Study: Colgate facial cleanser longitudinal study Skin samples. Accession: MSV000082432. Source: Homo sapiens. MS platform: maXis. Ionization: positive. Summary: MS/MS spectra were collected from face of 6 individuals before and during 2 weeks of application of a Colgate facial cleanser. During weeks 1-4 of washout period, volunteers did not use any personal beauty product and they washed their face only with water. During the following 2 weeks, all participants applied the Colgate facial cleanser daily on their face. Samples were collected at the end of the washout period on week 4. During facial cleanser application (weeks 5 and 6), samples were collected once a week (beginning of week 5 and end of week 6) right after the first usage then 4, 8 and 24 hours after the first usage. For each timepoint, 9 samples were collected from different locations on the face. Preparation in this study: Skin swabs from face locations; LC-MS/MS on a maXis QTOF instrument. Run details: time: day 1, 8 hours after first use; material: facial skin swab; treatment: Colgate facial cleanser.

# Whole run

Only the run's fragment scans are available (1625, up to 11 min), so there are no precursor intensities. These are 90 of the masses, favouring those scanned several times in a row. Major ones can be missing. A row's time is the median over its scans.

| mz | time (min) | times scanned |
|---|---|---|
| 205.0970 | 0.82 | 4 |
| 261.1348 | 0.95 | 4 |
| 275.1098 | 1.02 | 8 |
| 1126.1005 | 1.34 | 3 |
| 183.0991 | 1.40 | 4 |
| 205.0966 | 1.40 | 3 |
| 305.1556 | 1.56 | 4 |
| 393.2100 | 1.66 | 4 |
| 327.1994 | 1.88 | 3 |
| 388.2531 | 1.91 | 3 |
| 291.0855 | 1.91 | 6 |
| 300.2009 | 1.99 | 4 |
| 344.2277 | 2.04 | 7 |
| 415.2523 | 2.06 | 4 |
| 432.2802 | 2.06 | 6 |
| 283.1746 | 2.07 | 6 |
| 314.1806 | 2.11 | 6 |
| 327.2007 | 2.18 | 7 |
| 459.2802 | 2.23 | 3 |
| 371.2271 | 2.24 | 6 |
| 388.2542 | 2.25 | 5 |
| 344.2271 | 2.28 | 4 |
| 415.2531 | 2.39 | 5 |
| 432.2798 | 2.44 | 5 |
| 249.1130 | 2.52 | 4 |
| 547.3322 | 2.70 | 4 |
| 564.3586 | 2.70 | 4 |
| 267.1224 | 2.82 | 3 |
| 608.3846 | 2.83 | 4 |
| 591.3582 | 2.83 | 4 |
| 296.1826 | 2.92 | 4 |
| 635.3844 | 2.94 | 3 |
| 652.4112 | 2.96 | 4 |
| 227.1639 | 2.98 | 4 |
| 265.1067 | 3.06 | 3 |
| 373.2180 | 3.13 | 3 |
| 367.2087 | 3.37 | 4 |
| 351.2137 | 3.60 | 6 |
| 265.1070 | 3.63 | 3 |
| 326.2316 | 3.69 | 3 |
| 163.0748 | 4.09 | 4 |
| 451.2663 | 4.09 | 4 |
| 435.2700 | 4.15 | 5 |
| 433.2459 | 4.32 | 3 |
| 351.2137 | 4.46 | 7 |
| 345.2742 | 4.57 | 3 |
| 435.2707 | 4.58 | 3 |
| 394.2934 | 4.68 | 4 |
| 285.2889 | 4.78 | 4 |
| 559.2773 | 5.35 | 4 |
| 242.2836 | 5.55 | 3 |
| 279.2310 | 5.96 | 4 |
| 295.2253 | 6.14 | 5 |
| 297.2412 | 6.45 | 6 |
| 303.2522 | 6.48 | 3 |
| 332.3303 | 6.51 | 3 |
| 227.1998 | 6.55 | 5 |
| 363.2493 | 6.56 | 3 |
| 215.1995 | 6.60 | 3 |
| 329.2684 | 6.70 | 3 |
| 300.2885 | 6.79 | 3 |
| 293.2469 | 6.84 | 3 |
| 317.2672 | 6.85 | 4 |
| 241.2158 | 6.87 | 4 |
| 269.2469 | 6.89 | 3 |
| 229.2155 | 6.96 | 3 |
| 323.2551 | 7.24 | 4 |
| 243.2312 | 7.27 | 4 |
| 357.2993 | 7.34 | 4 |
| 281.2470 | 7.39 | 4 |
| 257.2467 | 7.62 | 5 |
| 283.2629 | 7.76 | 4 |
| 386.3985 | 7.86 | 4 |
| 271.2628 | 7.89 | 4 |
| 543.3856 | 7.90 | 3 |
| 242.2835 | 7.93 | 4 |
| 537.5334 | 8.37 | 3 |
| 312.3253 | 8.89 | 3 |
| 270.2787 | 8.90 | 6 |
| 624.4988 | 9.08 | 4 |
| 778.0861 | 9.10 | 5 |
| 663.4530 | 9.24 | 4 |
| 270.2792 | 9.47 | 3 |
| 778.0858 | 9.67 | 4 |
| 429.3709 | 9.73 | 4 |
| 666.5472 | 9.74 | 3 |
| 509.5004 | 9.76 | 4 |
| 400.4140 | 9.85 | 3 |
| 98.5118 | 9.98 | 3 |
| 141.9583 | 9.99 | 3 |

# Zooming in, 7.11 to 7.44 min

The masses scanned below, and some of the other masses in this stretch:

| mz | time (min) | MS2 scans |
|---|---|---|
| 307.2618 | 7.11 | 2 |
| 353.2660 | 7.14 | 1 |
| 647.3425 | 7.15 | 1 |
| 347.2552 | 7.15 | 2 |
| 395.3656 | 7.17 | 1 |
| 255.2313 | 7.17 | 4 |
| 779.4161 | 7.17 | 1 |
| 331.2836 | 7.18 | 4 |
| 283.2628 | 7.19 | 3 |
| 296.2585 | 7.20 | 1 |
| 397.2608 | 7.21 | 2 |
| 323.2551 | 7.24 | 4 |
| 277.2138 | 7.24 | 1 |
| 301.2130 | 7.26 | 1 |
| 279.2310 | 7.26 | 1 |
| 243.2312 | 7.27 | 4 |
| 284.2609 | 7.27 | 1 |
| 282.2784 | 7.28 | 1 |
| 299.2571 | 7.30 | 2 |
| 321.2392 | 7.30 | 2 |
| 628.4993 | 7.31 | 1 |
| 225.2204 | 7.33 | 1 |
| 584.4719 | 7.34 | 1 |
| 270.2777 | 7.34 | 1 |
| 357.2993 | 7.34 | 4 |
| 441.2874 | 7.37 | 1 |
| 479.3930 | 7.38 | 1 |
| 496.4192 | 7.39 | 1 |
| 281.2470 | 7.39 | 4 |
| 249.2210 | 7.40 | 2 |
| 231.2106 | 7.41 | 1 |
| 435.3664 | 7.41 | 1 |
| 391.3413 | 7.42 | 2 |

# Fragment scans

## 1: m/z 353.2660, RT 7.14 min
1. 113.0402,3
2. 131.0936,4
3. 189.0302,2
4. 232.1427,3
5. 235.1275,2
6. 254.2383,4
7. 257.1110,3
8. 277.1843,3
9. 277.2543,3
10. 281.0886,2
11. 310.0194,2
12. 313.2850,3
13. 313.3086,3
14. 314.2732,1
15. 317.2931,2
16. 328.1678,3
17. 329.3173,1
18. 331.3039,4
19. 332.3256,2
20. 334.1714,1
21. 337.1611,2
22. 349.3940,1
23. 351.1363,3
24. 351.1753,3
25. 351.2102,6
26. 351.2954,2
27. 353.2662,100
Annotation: Composition C19H38NaO4+; not identified further. Another ion of the same compound would help confirm this.

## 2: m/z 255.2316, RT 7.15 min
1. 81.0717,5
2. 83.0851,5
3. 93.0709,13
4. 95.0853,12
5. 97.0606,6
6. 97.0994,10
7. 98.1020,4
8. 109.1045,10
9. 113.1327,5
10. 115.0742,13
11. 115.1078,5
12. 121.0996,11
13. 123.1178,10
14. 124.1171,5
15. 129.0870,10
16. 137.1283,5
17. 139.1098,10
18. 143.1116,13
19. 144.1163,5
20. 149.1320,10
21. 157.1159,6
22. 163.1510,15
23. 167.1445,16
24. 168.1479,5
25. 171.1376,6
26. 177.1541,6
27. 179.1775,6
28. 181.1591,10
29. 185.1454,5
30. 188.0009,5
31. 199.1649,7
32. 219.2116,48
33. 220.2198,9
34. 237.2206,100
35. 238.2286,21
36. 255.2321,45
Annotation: Composition C16H31O2+; not identified further.
Annotated peaks:
  255.2321 = precursor
  237.2206 = C16H29O+ (H2O lost)
  219.2116 = C16H27+ (2 H2O lost)
  181.1591 = C12H21O+ (C4H10O lost)
  171.1376 = C10H19O2+ (C6H12 lost)
  123.1178 = C9H15+
  115.0742 = C6H11O2+
  113.1327 = C8H17+
  95.0853 = C7H11+
  93.0709 = C7H9+
  83.0851 = C6H11+

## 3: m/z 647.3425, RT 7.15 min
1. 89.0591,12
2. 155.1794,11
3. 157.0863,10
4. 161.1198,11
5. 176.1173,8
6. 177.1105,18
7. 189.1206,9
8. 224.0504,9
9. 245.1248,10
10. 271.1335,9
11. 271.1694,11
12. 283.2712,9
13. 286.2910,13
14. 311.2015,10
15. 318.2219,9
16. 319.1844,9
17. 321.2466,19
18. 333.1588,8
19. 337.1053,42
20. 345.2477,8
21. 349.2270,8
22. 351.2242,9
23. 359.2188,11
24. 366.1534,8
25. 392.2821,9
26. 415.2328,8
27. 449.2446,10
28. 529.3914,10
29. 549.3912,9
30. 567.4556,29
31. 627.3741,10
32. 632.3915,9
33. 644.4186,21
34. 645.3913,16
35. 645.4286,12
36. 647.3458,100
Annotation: By mass alone: 155.1794 C11H23+, 89.0591 C4H9O2+. Often a marker: 89.0591 (polyethylene glycol unit); isomers are possible.

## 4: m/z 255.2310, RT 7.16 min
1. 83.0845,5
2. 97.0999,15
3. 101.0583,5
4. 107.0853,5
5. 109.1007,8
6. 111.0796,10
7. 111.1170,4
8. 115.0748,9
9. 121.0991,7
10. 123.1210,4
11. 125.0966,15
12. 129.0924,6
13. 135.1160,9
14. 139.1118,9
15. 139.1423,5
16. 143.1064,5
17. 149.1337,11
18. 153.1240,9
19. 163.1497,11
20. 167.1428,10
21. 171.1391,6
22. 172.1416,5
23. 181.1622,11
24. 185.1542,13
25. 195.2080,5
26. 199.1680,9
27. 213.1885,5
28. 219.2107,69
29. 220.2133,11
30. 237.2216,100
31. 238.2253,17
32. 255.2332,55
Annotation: Composition C16H31O2+; not identified further.
Annotated peaks:
  255.2332 = precursor
  237.2216 = C16H29O+ (H2O lost)
  219.2107 = C16H27+ (2 H2O lost)
  199.1680 = C12H23O2+ (C4H8 lost)
  185.1542 = C11H21O2+ (C5H10 lost)
  171.1391 = C10H19O2+ (C6H12 lost)
  167.1428 = C11H19O+ (C5H12O lost)
  143.1064 = C8H15O2+
  139.1118 = C9H15O+
  135.1160 = C10H15+
  125.0966 = C8H13O+
  115.0748 = C6H11O2+
  111.1170 = C8H15+
  111.0796 = C7H11O+
  109.1007 = C8H13+
  107.0853 = C8H11+
  101.0583 = C5H9O2+
  97.0999 = C7H13+
  83.0845 = C6H11+

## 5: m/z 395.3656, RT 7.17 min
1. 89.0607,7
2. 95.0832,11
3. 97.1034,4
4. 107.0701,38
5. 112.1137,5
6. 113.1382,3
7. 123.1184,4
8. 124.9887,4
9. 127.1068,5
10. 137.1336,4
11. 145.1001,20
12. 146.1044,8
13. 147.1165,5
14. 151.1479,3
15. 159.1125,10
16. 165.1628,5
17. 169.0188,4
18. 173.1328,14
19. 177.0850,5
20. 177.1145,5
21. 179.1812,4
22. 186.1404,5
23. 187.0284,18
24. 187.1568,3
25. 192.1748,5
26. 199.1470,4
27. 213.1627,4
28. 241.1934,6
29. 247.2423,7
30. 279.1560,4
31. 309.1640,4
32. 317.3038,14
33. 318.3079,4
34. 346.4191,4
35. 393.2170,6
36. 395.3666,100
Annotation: Best ion formula, uncertain: C29H47+. This scan alone may not settle the call.

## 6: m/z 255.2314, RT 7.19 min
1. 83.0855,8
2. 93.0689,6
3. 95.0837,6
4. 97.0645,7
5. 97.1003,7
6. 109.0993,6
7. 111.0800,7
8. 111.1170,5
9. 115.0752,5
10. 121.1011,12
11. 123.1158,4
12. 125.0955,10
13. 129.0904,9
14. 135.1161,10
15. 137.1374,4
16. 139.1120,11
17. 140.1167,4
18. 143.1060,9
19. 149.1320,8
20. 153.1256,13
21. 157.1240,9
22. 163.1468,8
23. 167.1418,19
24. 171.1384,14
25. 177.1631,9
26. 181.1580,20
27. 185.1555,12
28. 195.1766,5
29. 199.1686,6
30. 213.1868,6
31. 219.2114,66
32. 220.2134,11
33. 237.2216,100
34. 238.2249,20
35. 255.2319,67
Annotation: Composition C16H31O2+; not identified further.
Annotated peaks:
  255.2319 = precursor
  237.2216 = C16H29O+ (H2O lost)
  219.2114 = C16H27+ (2 H2O lost)
  199.1686 = C12H23O2+ (C4H8 lost)
  181.1580 = C12H21O+ (C4H10O lost)
  177.1631 = C13H21+
  171.1384 = C10H19O2+ (C6H12 lost)
  167.1418 = C11H19O+ (C5H12O lost)
  143.1060 = C8H15O2+
  139.1120 = C9H15O+
  135.1161 = C10H15+
  129.0904 = C7H13O2+
  125.0955 = C8H13O+
  123.1158 = C9H15+
  121.1011 = C9H13+
  115.0752 = C6H11O2+
  111.1170 = C8H15+
  111.0800 = C7H11O+
  97.1003 = C7H13+
  97.0645 = C6H9O+
  93.0689 = C7H9+
  83.0855 = C6H11+

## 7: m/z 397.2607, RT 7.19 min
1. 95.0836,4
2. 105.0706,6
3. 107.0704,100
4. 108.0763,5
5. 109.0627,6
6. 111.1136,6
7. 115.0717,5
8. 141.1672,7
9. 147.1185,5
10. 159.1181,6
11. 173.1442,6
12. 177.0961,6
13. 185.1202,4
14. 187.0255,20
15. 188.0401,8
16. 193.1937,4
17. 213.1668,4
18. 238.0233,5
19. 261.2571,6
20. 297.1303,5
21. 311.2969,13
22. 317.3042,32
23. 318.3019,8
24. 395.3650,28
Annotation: Best ion formula, uncertain: C19H41O6S+.
Ranked candidates for C19H40O6S [M+H]+:
  CCCCCCCCCCCC(CCS(=O)(=O)O)COCCOCCO, p=0.11
  not listed, p=0.89
Annotated peaks:
  317.3042 = C19H41O3+ (SO3 lost)
  213.1668 = C13H25S+
  193.1937 = C14H25+
  187.0255 = C4H11O6S+
  107.0704 = C4H11O3+
  105.0706 = C8H9+

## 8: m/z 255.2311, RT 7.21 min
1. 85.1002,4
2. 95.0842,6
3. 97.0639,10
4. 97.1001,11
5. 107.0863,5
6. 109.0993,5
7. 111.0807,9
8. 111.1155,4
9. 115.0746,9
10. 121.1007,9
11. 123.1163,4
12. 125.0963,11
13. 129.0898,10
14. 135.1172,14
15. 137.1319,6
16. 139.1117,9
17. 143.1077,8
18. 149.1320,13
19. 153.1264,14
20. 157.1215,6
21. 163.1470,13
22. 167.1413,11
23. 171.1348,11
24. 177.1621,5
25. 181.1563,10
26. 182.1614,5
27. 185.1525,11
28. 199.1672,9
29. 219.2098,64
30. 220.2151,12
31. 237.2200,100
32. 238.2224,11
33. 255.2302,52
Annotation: Composition C16H31O2+; not identified further.
Annotated peaks:
  255.2302 = precursor
  237.2200 = C16H29O+ (H2O lost)
  219.2098 = C16H27+ (2 H2O lost)
  185.1525 = C11H21O2+ (C5H10 lost)
  177.1621 = C13H21+
  157.1215 = C9H17O2+ (C7H14 lost)
  153.1264 = C10H17O+
  143.1077 = C8H15O2+
  139.1117 = C9H15O+
  137.1319 = C10H17+
  135.1172 = C10H15+
  129.0898 = C7H13O2+
  125.0963 = C8H13O+
  123.1163 = C9H15+
  121.1007 = C9H13+
  115.0746 = C6H11O2+
  111.1155 = C8H15+
  111.0807 = C7H11O+
  107.0863 = C8H11+
  97.1001 = C7H13+
  97.0639 = C6H9O+
  95.0842 = C7H11+
  85.1002 = C6H13+

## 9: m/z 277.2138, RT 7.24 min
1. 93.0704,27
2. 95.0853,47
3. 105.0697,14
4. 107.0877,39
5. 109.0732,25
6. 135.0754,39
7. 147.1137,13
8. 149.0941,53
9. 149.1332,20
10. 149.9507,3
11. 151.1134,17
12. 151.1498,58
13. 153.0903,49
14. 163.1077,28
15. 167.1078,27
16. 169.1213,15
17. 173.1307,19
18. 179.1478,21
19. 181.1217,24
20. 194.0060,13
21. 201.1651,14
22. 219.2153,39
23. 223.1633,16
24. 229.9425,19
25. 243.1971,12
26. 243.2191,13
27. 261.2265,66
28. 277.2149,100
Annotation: Best ion formula, uncertain: C18H29O2+. This scan alone may not settle the call. Much of the strong signal is not assigned to this ion.

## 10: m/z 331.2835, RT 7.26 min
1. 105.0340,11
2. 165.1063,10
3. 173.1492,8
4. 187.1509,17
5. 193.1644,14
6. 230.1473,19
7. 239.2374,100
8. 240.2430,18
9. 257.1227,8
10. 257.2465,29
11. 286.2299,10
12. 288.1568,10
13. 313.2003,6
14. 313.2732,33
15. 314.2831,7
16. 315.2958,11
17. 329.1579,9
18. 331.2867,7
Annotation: A weak lead: MG 16:0, C19H38O4, [M+H]+.
Annotated peaks:
  331.2867 = precursor
  313.2732 = C19H37O3+ (H2O lost)
  257.2465 = C16H33O2+ (C3H6O2 lost)
  239.2374 = C16H31O+ (C3H8O3 lost)

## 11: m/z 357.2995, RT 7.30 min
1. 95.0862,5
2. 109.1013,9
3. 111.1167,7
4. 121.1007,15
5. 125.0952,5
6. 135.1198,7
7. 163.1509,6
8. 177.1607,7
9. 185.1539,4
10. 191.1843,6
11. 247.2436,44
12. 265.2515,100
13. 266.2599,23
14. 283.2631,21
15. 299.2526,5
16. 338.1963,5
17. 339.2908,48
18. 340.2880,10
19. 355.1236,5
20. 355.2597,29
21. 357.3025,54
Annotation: Tentative: MG 18:1 (C21H40O4, [M+H]+). Belongs to monoacylglycerol.
Annotated peaks:
  357.3025 = precursor
  339.2908 = C21H39O3+ (H2O lost)
  283.2631 = C18H35O2+ (C3H6O2 lost)
  265.2515 = C18H33O+ (C3H8O3 lost)
  247.2436 = C18H31+
  121.1007 = C9H13+
  109.1013 = C8H13+

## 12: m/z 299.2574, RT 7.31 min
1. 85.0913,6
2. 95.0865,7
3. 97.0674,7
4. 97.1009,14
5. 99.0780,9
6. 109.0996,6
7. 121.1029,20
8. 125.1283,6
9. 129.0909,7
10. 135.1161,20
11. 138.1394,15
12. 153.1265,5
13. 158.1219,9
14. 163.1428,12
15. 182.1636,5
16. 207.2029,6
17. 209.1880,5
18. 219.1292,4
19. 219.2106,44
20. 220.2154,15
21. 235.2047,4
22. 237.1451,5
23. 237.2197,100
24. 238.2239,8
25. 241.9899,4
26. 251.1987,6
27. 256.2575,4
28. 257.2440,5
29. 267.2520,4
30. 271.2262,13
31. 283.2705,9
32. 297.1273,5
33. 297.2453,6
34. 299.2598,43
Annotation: Composition C18H35O3+; not identified further.
Annotated peaks:
  299.2598 = precursor
  271.2262 = C16H31O3+ (C2H4 lost)
  251.1987 = C16H27O2+
  237.2197 = C16H29O+ (C2H6O2 lost)
  235.2047 = C16H27O+
  219.2106 = C16H27+
  209.1880 = C14H25O+ (C4H10O2 lost)
  153.1265 = C10H17O+
  135.1161 = C10H15+
  129.0909 = C7H13O2+
  97.1009 = C7H13+
  95.0865 = C7H11+

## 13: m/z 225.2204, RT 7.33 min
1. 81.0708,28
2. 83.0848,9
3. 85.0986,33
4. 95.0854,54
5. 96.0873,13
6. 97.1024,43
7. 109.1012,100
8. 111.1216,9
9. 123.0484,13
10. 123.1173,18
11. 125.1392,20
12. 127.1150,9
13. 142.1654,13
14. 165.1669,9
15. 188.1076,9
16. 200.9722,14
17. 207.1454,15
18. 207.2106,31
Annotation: Composition C15H29O+; not identified further.
Annotated peaks:
  207.2106 = C15H27+ (H2O lost)
  123.1173 = C9H15+
  109.1012 = C8H13+
  97.1024 = C7H13+
  95.0854 = C7H11+
  83.0848 = C6H11+
  81.0708 = C6H9+

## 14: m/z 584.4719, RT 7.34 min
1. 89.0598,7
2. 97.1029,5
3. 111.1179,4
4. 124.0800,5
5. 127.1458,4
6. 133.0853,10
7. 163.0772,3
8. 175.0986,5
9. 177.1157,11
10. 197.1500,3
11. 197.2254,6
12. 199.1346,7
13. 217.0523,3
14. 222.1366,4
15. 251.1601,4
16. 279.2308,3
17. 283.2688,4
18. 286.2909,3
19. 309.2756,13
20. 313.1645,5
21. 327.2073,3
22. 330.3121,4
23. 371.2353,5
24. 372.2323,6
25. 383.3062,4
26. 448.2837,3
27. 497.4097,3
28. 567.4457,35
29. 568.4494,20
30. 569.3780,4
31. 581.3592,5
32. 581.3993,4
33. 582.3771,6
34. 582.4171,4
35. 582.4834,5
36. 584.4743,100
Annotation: Best ion formula, uncertain: C30H66NO9+.

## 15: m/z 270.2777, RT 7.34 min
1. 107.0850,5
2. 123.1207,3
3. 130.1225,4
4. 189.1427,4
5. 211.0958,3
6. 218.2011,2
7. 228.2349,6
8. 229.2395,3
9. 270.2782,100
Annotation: Best ion formula, uncertain: C17H36NO+.

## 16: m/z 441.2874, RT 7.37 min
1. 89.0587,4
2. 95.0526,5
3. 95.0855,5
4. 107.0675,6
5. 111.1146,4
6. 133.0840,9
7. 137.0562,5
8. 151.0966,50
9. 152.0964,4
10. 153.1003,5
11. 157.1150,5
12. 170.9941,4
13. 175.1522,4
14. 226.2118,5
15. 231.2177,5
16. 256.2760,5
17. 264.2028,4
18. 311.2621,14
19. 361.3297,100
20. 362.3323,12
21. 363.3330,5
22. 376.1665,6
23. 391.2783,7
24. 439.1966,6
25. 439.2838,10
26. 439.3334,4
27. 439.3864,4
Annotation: Ion C21H45O7S+, likely [M+H]+ of C21H44O7S; structure open. This scan alone may not settle the call.
Ranked candidates for C21H44O7S [M+H]+:
  2-[2-(2-pentadecoxyethoxy)ethoxy]ethyl hydrogen sulfate, CCCCCCCCCCCCCCCOCCOCCOCCOS(=O)(=O)O, p=0.24
  not listed, p=0.76
Annotated peaks:
  361.3297 = C21H45O4+ (SO3 lost)
  175.1522 = C10H23S+
  151.0966 = C6H15O4+
  95.0855 = C7H11+
  89.0587 = C4H9O2+

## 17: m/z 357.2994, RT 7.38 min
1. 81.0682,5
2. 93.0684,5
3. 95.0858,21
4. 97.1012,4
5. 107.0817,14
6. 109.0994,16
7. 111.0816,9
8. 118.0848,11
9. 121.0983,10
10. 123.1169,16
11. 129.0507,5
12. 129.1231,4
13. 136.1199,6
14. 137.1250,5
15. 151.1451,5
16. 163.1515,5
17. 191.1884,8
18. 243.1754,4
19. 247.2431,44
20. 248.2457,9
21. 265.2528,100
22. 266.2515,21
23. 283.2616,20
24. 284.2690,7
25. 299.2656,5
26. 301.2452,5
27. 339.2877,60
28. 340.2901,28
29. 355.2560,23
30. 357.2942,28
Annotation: Ion C21H41O4+, likely [M+H]+ of C21H40O4; structure open. Class: Glycerolipids.
Annotated peaks:
  339.2877 = C21H39O3+ (H2O lost)
  283.2616 = C18H35O2+ (C3H6O2 lost)
  265.2528 = C18H33O+ (C3H8O3 lost)
  247.2431 = C18H31+
  123.1169 = C9H15+
  111.0816 = C7H11O+
  97.1012 = C7H13+
  95.0858 = C7H11+
  93.0684 = C7H9+

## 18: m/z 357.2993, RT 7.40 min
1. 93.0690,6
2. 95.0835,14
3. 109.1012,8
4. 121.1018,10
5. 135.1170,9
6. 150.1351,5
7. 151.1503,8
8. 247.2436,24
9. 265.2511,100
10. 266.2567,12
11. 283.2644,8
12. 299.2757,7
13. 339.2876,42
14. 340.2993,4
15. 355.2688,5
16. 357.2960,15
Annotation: [M+H]+ of C21H40O4. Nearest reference: MG 18:1; the fit is partial. The chain is known only by its carbons and double bonds. Belongs to monoacylglycerol.
Annotated peaks:
  357.2960 = precursor
  339.2876 = C21H39O3+ (H2O lost)
  283.2644 = C18H35O2+ (C3H6O2 lost)
  265.2511 = C18H33O+ (C3H8O3 lost)
  247.2436 = C18H31+
  135.1170 = C10H15+
  121.1018 = C9H13+
  109.1012 = C8H13+
  93.0690 = C7H9+

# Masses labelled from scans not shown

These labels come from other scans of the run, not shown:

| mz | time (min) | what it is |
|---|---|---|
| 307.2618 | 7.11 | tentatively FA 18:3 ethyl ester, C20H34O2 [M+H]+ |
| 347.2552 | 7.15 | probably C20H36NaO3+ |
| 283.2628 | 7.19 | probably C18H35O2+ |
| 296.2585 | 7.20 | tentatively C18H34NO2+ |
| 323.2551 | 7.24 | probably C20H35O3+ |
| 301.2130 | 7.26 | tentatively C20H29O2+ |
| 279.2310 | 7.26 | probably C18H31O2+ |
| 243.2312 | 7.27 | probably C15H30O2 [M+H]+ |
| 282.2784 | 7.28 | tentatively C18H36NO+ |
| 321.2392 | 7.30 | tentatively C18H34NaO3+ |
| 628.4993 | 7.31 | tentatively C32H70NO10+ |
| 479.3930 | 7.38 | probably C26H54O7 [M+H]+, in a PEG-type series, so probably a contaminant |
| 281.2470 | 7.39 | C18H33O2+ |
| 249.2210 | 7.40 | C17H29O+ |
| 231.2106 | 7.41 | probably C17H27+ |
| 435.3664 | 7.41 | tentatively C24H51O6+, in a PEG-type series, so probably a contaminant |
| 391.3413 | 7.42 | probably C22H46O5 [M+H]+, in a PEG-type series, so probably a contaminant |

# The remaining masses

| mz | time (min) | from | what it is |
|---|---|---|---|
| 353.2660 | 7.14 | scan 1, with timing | probably [M+Na]+ of the molecule that gives 331.2836 (tentatively MG 16:0) |
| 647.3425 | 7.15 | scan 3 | unknown |
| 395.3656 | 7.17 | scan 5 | tentatively C29H47+ |
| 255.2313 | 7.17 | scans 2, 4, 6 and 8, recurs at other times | C16H31O2+ (perhaps background, or a peak's tail) |
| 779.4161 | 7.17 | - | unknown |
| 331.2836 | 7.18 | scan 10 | tentatively MG 16:0, C19H38O4 [M+H]+ |
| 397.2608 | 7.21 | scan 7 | tentatively C19H41O6S+ |
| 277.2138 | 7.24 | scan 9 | tentatively C18H29O2+ (the spectrum may be mixed) |
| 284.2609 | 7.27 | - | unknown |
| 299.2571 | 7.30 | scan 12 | C18H35O3+ |
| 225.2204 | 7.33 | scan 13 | C15H29O+ |
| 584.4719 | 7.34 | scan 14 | tentatively C30H66NO9+ |
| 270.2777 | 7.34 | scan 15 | tentatively C17H36NO+ |
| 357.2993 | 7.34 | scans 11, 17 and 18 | tentatively MG 18:1 or an isomer, C21H40O4 [M+H]+ |
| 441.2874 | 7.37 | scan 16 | probably C21H44O7S [M+H]+ |
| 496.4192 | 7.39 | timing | probably [M+NH4]+ of the molecule that gives 479.3930 (C26H54O7), in a PEG-type series, so probably a contaminant |

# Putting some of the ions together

- At 7.18 min, 2 masses probably come from one molecule, tentatively MG 16:0 (C19H38O4): 331.2836 [M+H]+ and 353.2660 [M+Na]+.
- At 7.38 min, 2 masses probably come from one molecule, C26H54O7, in a PEG-type series, so probably a contaminant: 479.3930 [M+H]+ and 496.4192 [M+NH4]+.